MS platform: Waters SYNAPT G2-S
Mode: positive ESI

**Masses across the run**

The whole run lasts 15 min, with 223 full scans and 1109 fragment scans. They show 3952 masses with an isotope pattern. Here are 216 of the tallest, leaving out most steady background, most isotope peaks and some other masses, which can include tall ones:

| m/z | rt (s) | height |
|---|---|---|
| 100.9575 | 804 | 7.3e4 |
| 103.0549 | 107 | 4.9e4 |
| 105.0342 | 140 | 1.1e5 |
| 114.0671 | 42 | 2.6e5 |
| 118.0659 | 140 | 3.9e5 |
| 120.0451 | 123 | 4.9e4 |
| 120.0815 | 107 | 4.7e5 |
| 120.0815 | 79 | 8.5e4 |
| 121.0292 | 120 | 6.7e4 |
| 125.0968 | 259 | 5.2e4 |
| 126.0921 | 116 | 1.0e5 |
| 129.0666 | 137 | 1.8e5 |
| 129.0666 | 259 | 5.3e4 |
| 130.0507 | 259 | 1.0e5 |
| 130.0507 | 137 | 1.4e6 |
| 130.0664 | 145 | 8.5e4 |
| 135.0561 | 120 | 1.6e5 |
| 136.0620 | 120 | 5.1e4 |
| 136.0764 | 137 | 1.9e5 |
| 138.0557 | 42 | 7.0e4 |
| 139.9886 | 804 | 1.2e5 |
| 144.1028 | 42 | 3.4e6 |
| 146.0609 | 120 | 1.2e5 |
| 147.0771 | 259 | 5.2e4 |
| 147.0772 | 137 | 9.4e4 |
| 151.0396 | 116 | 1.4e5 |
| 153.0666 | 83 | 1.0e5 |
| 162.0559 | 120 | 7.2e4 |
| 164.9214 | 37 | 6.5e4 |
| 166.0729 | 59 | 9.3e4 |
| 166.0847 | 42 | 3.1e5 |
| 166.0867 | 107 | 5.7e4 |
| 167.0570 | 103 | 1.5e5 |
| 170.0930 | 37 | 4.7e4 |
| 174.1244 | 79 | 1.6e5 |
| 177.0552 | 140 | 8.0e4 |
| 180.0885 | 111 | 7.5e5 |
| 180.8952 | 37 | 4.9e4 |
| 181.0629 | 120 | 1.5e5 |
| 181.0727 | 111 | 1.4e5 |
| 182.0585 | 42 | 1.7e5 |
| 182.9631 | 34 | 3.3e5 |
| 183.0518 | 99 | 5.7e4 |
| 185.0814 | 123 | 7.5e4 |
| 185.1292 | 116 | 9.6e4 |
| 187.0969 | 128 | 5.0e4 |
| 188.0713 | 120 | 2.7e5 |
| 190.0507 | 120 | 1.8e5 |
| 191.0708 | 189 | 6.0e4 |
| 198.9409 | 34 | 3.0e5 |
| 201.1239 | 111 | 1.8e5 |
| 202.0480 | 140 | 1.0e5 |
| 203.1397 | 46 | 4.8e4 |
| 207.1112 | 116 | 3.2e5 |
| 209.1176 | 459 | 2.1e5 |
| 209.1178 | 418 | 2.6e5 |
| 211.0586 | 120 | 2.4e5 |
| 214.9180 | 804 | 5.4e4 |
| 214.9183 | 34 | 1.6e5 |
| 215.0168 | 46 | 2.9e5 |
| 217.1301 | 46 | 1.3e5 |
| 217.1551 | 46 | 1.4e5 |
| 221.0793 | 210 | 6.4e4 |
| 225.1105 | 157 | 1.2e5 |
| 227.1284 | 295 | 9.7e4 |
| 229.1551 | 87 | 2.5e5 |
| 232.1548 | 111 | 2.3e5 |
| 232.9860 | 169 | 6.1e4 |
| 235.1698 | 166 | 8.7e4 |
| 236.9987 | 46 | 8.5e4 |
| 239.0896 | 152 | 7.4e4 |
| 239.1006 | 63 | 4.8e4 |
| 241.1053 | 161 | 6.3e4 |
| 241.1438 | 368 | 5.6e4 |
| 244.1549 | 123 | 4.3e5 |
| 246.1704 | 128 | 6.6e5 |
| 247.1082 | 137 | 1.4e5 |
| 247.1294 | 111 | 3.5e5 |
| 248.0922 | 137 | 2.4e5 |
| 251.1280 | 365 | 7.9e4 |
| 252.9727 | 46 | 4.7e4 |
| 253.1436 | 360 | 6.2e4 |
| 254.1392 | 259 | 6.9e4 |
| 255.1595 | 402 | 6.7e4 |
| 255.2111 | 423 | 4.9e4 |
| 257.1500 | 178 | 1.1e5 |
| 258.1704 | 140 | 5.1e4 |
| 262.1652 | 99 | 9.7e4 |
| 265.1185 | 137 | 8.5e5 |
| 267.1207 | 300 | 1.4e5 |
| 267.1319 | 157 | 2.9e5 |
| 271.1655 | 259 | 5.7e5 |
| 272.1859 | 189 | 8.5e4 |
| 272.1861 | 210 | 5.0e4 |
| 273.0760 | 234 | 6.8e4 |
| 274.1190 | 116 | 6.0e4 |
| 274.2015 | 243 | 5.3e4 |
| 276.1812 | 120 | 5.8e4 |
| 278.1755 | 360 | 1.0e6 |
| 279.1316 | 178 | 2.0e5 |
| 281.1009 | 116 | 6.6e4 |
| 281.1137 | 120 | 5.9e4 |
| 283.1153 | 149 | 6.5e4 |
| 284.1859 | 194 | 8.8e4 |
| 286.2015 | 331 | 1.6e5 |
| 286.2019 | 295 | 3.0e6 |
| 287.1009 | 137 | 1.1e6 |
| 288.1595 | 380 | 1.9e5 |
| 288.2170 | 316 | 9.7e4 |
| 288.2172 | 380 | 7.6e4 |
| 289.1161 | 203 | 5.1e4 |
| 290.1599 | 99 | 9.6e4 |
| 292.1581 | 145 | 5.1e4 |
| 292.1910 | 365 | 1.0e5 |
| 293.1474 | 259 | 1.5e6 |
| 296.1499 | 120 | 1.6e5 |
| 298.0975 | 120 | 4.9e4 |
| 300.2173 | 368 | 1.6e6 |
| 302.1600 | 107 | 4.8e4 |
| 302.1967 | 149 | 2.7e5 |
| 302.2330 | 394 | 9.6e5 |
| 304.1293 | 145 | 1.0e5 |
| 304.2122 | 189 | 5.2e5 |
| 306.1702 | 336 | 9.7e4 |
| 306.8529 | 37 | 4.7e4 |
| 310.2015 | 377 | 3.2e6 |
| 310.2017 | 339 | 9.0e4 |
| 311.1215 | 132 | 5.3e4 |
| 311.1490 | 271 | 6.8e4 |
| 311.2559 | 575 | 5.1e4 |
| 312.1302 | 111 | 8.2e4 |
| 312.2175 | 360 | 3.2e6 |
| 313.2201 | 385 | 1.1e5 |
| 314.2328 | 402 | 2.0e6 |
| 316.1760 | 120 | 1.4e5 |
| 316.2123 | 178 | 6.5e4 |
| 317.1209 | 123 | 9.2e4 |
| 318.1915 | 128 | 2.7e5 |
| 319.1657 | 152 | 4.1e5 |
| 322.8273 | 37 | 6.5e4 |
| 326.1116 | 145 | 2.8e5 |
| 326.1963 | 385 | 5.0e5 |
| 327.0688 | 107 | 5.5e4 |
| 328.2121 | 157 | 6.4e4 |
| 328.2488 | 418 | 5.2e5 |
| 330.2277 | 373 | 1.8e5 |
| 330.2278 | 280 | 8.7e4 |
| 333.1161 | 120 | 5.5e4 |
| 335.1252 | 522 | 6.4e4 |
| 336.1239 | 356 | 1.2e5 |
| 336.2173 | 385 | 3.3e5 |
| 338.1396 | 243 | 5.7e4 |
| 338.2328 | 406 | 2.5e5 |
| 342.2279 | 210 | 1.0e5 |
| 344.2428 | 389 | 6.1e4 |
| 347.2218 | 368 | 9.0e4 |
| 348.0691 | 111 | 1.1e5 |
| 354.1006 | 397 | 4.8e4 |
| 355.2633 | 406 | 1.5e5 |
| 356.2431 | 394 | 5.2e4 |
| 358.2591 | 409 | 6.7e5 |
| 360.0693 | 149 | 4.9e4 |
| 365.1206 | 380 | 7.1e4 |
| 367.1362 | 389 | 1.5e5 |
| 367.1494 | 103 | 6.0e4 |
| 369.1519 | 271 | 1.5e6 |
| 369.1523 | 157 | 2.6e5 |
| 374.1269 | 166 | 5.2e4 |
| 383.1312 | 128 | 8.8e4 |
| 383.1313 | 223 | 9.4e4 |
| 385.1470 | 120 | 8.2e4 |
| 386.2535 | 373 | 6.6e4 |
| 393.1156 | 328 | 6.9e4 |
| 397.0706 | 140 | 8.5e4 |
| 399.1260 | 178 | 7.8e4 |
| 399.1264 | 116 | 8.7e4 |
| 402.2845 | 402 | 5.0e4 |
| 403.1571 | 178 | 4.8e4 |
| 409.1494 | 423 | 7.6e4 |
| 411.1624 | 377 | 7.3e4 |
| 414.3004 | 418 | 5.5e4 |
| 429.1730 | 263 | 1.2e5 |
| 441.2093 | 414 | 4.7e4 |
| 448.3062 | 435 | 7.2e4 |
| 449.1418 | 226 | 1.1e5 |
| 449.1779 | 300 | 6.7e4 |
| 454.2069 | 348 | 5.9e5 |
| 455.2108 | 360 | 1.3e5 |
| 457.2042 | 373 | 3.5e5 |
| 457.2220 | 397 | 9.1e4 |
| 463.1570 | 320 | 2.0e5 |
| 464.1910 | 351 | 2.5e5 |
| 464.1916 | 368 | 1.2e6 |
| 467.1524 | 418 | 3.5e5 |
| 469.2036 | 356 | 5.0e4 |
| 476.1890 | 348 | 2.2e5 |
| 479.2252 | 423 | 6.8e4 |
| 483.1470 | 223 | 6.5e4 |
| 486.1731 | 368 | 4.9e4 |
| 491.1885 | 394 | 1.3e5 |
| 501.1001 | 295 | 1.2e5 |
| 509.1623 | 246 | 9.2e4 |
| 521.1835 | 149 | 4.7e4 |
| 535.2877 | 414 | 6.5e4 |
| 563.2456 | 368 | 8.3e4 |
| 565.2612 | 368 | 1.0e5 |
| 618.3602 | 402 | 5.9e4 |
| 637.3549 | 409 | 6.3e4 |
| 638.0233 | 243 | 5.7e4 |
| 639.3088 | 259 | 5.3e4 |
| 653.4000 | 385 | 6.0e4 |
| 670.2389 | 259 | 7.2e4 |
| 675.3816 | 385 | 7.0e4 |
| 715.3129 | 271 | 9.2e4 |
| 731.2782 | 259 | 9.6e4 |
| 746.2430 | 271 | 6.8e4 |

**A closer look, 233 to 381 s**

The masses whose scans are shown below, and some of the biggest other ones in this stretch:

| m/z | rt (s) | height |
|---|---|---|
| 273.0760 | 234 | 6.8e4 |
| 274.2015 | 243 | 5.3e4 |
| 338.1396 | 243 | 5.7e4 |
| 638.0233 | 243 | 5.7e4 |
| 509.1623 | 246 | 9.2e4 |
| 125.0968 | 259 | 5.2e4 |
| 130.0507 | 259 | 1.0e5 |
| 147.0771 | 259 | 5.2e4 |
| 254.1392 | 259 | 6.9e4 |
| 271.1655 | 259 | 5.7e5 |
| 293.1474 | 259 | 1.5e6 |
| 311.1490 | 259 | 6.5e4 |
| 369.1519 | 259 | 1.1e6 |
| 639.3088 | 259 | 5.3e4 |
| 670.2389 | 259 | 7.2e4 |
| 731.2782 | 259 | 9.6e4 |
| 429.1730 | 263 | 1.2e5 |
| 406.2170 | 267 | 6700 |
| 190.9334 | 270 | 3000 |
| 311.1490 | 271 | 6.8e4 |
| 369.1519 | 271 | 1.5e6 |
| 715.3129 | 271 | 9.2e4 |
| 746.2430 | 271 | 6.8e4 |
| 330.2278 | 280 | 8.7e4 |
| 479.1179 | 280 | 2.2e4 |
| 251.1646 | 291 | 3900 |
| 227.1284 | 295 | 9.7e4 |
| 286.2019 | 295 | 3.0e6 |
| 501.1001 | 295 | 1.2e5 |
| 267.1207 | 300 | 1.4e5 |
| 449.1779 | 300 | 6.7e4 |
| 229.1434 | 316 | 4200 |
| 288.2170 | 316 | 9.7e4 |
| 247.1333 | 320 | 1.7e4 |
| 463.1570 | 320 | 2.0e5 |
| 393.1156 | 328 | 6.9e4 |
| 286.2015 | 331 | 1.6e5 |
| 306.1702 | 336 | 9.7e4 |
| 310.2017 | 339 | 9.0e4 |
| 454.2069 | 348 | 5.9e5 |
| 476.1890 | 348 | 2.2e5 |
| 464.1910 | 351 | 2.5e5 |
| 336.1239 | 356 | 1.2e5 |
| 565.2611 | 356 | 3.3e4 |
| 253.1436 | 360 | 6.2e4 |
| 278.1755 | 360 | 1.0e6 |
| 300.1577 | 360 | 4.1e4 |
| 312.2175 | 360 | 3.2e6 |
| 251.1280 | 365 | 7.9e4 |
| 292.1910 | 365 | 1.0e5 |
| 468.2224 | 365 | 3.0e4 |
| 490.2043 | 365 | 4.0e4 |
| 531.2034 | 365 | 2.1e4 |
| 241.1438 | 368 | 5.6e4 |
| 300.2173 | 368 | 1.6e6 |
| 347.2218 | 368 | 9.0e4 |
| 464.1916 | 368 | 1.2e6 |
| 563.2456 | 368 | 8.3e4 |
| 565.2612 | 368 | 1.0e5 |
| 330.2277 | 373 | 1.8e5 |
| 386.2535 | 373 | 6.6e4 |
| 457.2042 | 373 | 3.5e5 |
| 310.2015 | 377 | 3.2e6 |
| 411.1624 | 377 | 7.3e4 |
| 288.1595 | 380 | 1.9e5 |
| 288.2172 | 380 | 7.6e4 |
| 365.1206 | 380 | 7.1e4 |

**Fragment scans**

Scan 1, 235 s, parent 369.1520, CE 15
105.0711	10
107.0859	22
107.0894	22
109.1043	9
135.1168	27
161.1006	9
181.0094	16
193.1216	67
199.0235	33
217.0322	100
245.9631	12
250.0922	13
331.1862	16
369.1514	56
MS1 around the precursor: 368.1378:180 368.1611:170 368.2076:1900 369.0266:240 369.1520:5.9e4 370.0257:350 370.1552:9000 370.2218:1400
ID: Best ion formula, uncertain: C16H26NaO8+.
Peak formulas, by exact mass: 105.0711: C8H9+; 107.0859: C8H11+; 135.1168: C10H15+; 181.0094: C6H6NaO5+; 199.0235: C8H7O6+; 217.0322: C6H10NaO7+; 369.1514: C16H26NaO8+ (precursor)

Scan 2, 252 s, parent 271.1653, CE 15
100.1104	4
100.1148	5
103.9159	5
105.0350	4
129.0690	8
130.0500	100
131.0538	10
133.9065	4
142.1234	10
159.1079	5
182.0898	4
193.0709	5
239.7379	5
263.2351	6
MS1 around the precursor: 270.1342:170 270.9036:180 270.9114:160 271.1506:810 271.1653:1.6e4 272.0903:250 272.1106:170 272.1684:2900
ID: C13H23N2O4+; most likely C13H22N2O4 as [M+H]+. No structure assigned.
Peak formulas, by exact mass: 129.0690: C10H9+; 130.0500: C5H8NO3+; 142.1234: C8H16NO+

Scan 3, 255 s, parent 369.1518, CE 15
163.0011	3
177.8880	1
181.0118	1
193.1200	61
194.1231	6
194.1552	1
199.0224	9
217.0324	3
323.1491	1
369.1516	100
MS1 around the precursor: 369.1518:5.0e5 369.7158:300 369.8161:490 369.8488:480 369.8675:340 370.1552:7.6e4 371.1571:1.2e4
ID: C16H26NaO8+; most likely C16H26O8 as [M+Na]+. No structure assigned.
Peak formulas, by exact mass: 163.0011: C6H4NaO4+; 193.1200: C10H18NaO2+; 217.0324: C6H10NaO7+; 369.1516: C16H26NaO8+ (precursor)

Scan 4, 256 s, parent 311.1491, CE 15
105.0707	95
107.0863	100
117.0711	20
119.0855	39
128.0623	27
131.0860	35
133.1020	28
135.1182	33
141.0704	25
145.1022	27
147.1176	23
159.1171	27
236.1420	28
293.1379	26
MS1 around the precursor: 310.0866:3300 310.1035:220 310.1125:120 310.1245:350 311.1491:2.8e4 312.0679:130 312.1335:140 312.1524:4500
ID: C16H23O6+; most likely C16H22O6 as [M+H]+. No structure assigned.
Peak formulas, by exact mass: 105.0707: C8H9+; 107.0863: C8H11+; 117.0711: C9H9+; 119.0855: C9H11+; 131.0860: C10H11+; 133.1020: C10H13+; 135.1182: C10H15+; 141.0704: C11H9+; 145.1022: C11H13+; 147.1176: C11H15+; 159.1171: C12H15+; 293.1379: C16H21O5+ (loss of H2O)

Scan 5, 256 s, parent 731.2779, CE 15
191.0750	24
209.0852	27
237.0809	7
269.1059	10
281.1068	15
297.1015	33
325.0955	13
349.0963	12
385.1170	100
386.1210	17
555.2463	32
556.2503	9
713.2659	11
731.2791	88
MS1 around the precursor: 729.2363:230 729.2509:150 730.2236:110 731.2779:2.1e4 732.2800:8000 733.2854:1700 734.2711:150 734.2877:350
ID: Losses from the precursor: H2O to 713.2659, C6H8O6 to 555.2463.

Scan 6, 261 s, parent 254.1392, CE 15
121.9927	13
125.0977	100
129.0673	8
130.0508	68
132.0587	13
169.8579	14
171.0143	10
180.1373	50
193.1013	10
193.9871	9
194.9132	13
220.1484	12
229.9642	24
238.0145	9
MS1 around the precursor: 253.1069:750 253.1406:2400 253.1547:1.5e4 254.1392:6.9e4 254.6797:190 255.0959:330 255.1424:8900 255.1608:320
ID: Best ion formula, uncertain: C13H20NO4+. Much of the strong signal is not assigned to this ion.

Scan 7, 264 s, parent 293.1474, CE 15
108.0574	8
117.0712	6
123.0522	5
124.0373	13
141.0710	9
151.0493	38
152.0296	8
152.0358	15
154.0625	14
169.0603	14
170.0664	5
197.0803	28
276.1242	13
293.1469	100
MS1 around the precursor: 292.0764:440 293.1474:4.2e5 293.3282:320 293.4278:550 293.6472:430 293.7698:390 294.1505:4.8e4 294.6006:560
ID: Appears at about the same time as scan 2, and together they fit one molecule, C13H22N2O4, as [M+H]+ there and [M+Na]+ here. So this ion is probably C13H22N2NaO4+.
Peak formulas, by exact mass: 117.0712: C9H9+; 123.0522: C4H8N2NaO+; 124.0373: C4H7NNaO2+; 141.0710: C11H9+; 169.0603: C7H9N2O3+; 293.1469: C13H22N2NaO4+ (precursor)

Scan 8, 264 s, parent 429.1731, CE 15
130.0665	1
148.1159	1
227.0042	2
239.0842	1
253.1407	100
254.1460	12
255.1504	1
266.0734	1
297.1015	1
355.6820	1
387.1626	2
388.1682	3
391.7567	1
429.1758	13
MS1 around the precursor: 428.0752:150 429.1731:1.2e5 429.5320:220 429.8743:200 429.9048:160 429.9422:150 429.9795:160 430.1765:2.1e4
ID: C18H30NaO10+; most likely C18H30O10 as [M+Na]+. No structure assigned. A better scan would help confirm this.
Peak formulas, by exact mass: 253.1407: C12H22NaO4+; 429.1758: C18H30NaO10+ (precursor)

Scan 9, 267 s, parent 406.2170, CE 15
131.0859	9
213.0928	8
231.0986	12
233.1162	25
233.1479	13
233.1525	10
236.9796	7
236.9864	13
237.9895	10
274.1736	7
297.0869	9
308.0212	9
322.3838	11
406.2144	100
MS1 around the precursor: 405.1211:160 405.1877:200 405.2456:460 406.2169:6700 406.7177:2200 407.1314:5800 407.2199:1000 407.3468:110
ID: Losses from the precursor: C5H8O4 to 274.1736. By mass alone: 131.0859 C10H11+.

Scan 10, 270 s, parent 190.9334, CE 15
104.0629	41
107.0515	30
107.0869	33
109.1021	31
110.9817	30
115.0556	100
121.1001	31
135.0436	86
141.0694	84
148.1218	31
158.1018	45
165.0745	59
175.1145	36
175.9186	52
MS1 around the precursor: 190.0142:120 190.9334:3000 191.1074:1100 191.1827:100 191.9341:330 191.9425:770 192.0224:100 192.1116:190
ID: Unassigned. The spectrum may be mixed.

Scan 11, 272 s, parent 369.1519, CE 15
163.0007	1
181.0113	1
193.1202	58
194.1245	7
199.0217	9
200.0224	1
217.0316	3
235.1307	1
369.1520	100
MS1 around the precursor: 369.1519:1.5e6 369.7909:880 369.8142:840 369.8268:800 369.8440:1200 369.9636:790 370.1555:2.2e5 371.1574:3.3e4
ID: C16H26NaO8+; most likely C16H26O8 as [M+Na]+. No structure assigned.
Peak formulas, by exact mass: 193.1202: C10H18NaO2+; 199.0217: C6H8NaO6+; 217.0316: C6H10NaO7+; 369.1520: C16H26NaO8+ (precursor)

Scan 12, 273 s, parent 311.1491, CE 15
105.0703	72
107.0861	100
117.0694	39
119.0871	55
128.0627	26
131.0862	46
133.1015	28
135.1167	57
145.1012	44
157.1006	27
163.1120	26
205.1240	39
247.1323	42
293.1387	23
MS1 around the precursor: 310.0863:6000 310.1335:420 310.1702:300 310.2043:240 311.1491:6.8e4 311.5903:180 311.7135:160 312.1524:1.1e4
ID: Best ion formula, uncertain: C16H23O6+.
Peak formulas, by exact mass: 105.0703: C8H9+; 107.0861: C8H11+; 117.0694: C9H9+; 131.0862: C10H11+; 133.1015: C10H13+; 135.1167: C10H15+; 145.1012: C11H13+; 157.1006: C12H13+; 163.1120: C11H15O+; 205.1240: C13H17O2+; 247.1323: C15H19O3+ (loss of CH2O2 + H2O); 293.1387: C16H21O5+ (loss of H2O)

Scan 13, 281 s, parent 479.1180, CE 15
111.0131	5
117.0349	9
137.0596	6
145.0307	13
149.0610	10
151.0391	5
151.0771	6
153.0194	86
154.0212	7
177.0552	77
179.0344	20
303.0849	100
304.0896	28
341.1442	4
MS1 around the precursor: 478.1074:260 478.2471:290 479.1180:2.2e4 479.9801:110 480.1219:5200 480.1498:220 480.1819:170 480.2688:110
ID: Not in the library, but it fragments like eriodictoyl-7-O-beta-D-glucopyranosiduronic acid (O=C1CC(c2ccc(O)c(O)c2)Oc2cc(OC3OC(C(=O)O)C(O)C(O)C3O)cc(O)c21) offset by +14.0157 = +CH2. Ion C22H23O12+, neutral C22H22O12. The link is tentative.
Peak formulas, by exact mass: 117.0349: C8H5O+; 137.0596: C8H9O2+; 149.0610: C9H9O2+; 151.0391: C8H7O3+; 153.0194: C7H5O4+; 177.0552: C10H9O3+; 179.0344: C9H7O4+; 303.0849: C16H15O6+

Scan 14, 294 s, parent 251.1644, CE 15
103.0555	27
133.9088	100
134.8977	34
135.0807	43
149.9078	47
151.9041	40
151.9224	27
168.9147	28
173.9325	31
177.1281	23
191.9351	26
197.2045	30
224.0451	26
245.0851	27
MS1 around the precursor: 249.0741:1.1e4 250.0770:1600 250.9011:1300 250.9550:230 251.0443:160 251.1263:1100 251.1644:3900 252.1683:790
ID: Best ion formula, uncertain: C15H23O3+. Much of the strong signal is not assigned to this ion. The spectrum may be mixed.

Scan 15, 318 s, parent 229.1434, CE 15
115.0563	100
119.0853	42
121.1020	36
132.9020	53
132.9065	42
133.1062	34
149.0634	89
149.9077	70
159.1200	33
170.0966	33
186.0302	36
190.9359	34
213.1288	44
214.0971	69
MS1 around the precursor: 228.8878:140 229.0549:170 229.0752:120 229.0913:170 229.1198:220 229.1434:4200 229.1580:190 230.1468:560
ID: By mass alone: 170.0966 C12H12N+, 121.1020 C9H13+.

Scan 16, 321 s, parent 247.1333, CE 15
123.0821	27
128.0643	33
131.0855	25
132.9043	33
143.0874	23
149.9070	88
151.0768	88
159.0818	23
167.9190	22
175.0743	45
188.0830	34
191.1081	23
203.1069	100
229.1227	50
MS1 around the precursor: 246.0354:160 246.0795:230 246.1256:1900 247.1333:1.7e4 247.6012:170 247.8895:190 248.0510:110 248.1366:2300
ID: Ion formula C15H19O3+; adduct and structure open.
Peak formulas, by exact mass: 131.0855: C10H11+; 151.0768: C9H11O2+ (loss of C6H8O); 159.0818: C11H11O+ (loss of C4H8O2); 175.0743: C11H11O2+ (loss of C4H8O); 191.1081: C12H15O2+ (loss of C3H4O); 203.1069: C13H15O2+ (loss of C2H4O); 229.1227: C15H17O2+ (loss of H2O)
Ranked candidates for C15H18O3 [M+H]+: Irofulven, CC1=C(CO)C2=C(C)C3(CC3)C(C)(O)C(=O)C2=C1: 0.24; Aromaticin, C=C1C(=O)OC2CC(C)C3C=CC(=O)C3(C)CC12: 0.10; Ambrosin, C=C1C(=O)OC2C1CCC(C)C1C=CC(=O)C12C: 0.03; other: 0.63

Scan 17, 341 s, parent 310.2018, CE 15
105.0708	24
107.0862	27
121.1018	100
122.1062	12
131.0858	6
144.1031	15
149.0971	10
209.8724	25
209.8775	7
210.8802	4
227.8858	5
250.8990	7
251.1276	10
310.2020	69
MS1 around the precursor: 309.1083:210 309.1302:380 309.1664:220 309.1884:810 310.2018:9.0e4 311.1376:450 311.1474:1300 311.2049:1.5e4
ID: Ion formula C17H28NO4+; adduct and structure open. Likely class: Fatty Acyls.
Peak formulas, by exact mass: 105.0708: C8H9+; 107.0862: C8H11+; 121.1018: C9H13+; 131.0858: C10H11+; 144.1031: C7H14NO2+; 149.0971: C10H13O+; 251.1276: C14H19O4+ (loss of C3H9N); 310.2020: C17H28NO4+ (precursor)

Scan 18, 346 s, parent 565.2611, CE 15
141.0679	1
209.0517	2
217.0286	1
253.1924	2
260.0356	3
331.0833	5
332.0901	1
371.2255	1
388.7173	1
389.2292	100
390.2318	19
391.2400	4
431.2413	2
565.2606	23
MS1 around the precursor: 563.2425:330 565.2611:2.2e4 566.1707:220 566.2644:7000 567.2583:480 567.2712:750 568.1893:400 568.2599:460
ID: C27H42NaO11+; most likely C27H42O11 as [M+Na]+. No structure assigned.
Peak formulas, by exact mass: 389.2292: C21H34NaO5+; 565.2606: C27H42NaO11+ (precursor)
Ranked candidates for C27H42O11 [M+Na]+: Cortolone-3-glucuronide, CC12CC(OC3OC(C(=O)O)C(O)C(O)C3O)CCC1CCC1C2C(=O)CC2(C)C1CCC2(O)C(O)CO: 0.21; CC12CCC(O)CC1CCC1C2C(O)CC2(C)C1CCC2(O)C(=O)COC1OC(C(=O)O)C(O)C(O)C1O: 0.11; CC12CCC(OC3OC(C(=O)O)C(O)C(O)C3O)CC1CCC1C2C(O)CC2(C)C1CCC2(O)C(=O)CO: 0.08; CC12CC(=O)C(OC3OC(C(=O)O)C(O)C(O)C3O)CC1CCC1C2C(O)CC2(C)C1CCC2(O)CCO: 0.05; other: 0.55

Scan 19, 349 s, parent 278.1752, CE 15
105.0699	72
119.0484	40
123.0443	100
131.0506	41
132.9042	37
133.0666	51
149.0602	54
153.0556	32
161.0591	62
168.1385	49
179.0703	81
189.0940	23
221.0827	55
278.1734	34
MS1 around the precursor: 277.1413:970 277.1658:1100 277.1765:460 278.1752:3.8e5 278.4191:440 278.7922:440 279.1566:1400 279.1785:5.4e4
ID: Ion formula C16H24NO3+; adduct and structure open.
Peak formulas, by exact mass: 105.0699: C8H9+; 119.0484: C8H7O+; 123.0443: C7H7O2+; 131.0506: C9H7O+; 149.0602: C9H9O2+; 153.0556: C8H9O3+; 161.0591: C10H9O2+; 168.1385: C10H18NO+; 179.0703: C10H11O3+ (loss of C6H13N); 278.1734: C16H24NO3+ (precursor)

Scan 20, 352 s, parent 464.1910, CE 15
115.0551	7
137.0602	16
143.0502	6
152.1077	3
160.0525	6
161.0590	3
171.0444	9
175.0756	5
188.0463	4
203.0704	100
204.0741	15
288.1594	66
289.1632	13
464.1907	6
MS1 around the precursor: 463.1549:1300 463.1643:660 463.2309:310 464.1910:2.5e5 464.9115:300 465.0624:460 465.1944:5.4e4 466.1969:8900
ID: C23H30NO9+; most likely C23H29NO9 as [M+H]+. No structure assigned.
Peak formulas, by exact mass: 115.0551: C9H7+; 137.0602: C8H9O2+; 143.0502: C10H7O+; 171.0444: C11H7O2+; 175.0756: C11H11O2+; 203.0704: C12H11O3+; 288.1594: C17H22NO3+; 464.1907: C23H30NO9+ (precursor)
Ranked candidates for C23H29NO9 [M+H]+: COc1cc(C=CC=CC(=O)N2CCCCC2)ccc1OC1OC(C(=O)O)C(O)C(O)C1O (in silico): 0.21; COc1ccc(C=CC=CC(=O)N2CCCCC2)cc1OC1OC(C(=O)O)C(O)C(O)C1O (in silico): 0.03; other: 0.76

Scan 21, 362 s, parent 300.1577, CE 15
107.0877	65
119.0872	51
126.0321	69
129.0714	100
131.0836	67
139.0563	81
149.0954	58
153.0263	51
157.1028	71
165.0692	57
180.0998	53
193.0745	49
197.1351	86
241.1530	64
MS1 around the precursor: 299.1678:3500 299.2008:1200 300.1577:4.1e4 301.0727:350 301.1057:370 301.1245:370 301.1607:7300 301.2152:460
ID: Best ion formula, uncertain: C16H23NNaO3+. This ion alone may not settle the call. Much of the strong signal is not assigned to this ion.

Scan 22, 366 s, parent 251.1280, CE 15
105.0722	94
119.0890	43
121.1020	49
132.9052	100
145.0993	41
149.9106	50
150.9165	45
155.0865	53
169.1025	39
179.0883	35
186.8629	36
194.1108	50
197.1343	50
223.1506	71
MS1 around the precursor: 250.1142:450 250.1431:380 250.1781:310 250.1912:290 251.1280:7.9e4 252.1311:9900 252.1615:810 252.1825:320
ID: Best ion formula, uncertain: C14H19O4+. Much of the strong signal is not assigned to this ion.

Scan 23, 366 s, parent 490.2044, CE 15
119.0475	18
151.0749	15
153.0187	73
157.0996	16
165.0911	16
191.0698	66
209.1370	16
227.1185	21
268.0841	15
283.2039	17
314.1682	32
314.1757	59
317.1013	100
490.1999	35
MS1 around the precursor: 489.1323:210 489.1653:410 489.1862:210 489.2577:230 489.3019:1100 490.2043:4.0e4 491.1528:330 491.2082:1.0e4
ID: C23H33NNaO9+; most likely C23H33NO9 as [M+Na]+. No structure assigned. This ion alone may not settle the call.
Peak formulas, by exact mass: 119.0475: C6H8NaO+; 151.0749: C9H11O2+; 153.0187: C7H5O4+; 165.0911: C10H13O2+; 191.0698: C11H11O3+; 209.1370: C9H21O5+; 268.0841: C12H14NO6+; 490.1999: C23H33NNaO9+ (precursor)

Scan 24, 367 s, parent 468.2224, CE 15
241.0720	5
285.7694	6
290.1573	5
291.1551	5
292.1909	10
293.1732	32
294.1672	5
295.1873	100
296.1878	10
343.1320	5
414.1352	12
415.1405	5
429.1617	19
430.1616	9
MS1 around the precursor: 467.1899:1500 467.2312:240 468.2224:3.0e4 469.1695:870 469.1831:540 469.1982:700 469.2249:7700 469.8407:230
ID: Comes out with scan 23, and together they fit one molecule, C23H33NO9, as [M+Na]+ there and [M+H]+ here. The ion is then C23H34NO9+.

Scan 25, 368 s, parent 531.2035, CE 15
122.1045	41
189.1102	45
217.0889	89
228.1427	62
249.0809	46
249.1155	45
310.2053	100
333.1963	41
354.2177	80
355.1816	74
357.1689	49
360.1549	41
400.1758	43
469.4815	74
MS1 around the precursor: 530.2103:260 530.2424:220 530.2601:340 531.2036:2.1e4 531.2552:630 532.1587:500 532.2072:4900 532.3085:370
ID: Ion formula C22H36NaO13+; adduct and structure open. A better scan would help confirm this.

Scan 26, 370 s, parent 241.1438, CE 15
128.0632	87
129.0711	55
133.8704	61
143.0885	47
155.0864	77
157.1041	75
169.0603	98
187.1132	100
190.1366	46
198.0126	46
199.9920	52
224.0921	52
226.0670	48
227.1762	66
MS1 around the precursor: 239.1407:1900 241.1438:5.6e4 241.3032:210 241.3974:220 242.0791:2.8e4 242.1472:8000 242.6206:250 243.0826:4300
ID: Losses from the precursor: 3 H2O to 187.1132.

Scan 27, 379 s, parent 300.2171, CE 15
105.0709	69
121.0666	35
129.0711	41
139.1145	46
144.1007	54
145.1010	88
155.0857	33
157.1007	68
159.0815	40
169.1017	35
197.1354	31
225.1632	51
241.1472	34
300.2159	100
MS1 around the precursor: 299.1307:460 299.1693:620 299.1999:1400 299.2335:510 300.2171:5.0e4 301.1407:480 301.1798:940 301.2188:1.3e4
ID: Best ion formula, uncertain: C16H30NO4+. A better scan would help confirm this.

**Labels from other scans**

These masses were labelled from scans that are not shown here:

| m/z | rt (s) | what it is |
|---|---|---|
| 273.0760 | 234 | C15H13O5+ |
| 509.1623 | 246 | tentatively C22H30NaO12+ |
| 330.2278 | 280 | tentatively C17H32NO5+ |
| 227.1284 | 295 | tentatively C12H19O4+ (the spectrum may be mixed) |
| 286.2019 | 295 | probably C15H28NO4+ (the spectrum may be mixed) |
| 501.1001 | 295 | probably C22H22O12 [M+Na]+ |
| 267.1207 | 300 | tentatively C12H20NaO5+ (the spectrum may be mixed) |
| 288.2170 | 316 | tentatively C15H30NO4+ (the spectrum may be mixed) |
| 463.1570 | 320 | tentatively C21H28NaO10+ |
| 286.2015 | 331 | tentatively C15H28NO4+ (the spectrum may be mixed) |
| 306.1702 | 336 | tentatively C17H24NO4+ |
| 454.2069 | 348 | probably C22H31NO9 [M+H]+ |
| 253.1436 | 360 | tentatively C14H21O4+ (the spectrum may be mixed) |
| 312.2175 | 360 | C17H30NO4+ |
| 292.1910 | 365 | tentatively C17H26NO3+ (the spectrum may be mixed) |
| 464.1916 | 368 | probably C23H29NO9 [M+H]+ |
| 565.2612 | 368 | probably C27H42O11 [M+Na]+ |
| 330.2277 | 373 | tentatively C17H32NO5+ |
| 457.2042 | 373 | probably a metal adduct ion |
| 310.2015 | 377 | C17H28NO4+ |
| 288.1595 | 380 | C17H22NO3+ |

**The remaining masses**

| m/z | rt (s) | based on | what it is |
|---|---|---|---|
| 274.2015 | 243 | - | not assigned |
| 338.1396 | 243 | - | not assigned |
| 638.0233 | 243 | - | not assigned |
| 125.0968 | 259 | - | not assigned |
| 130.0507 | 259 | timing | probably an in-source fragment of the molecule that gives 271.1655 (C13H22N2O4) |
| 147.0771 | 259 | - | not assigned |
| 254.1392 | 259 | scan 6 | tentatively C13H20NO4+ (the spectrum may be mixed) |
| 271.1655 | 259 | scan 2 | probably C13H22N2O4 [M+H]+ |
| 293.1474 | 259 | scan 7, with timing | probably [M+Na]+ of the molecule that gives 271.1655 (C13H22N2O4) |
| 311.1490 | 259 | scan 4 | probably C16H22O6 [M+H]+ |
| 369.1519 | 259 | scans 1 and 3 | probably C16H26O8 [M+Na]+ |
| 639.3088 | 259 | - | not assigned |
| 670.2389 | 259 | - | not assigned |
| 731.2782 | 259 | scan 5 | not assigned |
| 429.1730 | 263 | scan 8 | probably C18H30O10 [M+Na]+ |
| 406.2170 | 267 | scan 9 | not assigned |
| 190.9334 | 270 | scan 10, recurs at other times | not assigned (perhaps background, or a peak's tail) |
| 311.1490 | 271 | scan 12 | tentatively C16H23O6+ |
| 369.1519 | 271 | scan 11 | probably C16H26O8 [M+Na]+ |
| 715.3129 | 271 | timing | probably [2M+Na]+ of the molecule that gives 369.1519 (C16H26O8) |
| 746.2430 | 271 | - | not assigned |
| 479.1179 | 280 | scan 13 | C22H23O12+ |
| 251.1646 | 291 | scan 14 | tentatively C15H23O3+ (the spectrum may be mixed) |
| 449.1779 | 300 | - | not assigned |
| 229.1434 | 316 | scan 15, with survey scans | probably an isotope peak of 226.1446 |
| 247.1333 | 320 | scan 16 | C15H19O3+ |
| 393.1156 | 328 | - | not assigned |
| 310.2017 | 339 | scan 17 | C17H28NO4+ |
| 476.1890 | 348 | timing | probably [M+Na]+ of the molecule that gives 454.2069 (C22H31NO9) |
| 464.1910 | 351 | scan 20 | probably C23H29NO9 [M+H]+ |
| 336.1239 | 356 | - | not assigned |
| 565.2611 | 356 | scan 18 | probably C27H42O11 [M+Na]+ |
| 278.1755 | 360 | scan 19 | C16H24NO3+ |
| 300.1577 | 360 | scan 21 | tentatively C16H23NNaO3+ (the spectrum may be mixed) |
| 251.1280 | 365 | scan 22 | tentatively C14H19O4+ (the spectrum may be mixed) |
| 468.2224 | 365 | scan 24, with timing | probably [M+H]+ of the molecule that gives 490.2043 (C23H33NO9) |
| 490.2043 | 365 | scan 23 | probably C23H33NO9 [M+Na]+ |
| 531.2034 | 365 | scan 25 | probably C22H36NaO13+ |
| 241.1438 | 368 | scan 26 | not assigned |
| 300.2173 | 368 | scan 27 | tentatively C16H30NO4+ |
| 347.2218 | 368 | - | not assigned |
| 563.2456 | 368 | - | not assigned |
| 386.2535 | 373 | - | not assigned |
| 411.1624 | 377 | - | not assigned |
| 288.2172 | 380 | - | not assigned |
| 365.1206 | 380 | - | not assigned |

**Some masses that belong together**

- At 259 s, 3 masses probably come from one molecule, C13H22N2O4: 271.1655 [M+H]+, 293.1474 [M+Na]+ and 130.0507 fragment.
- At 271 s, 2 masses probably come from one molecule, C16H26O8: 369.1519 [M+Na]+ and 715.3129 [2M+Na]+.
- At 348 s, 2 masses probably come from one molecule, C22H31NO9: 454.2069 [M+H]+ and 476.1890 [M+Na]+.
- At 365 s, 2 masses probably come from one molecule, C23H33NO9: 490.2043 [M+Na]+ and 468.2224 [M+H]+.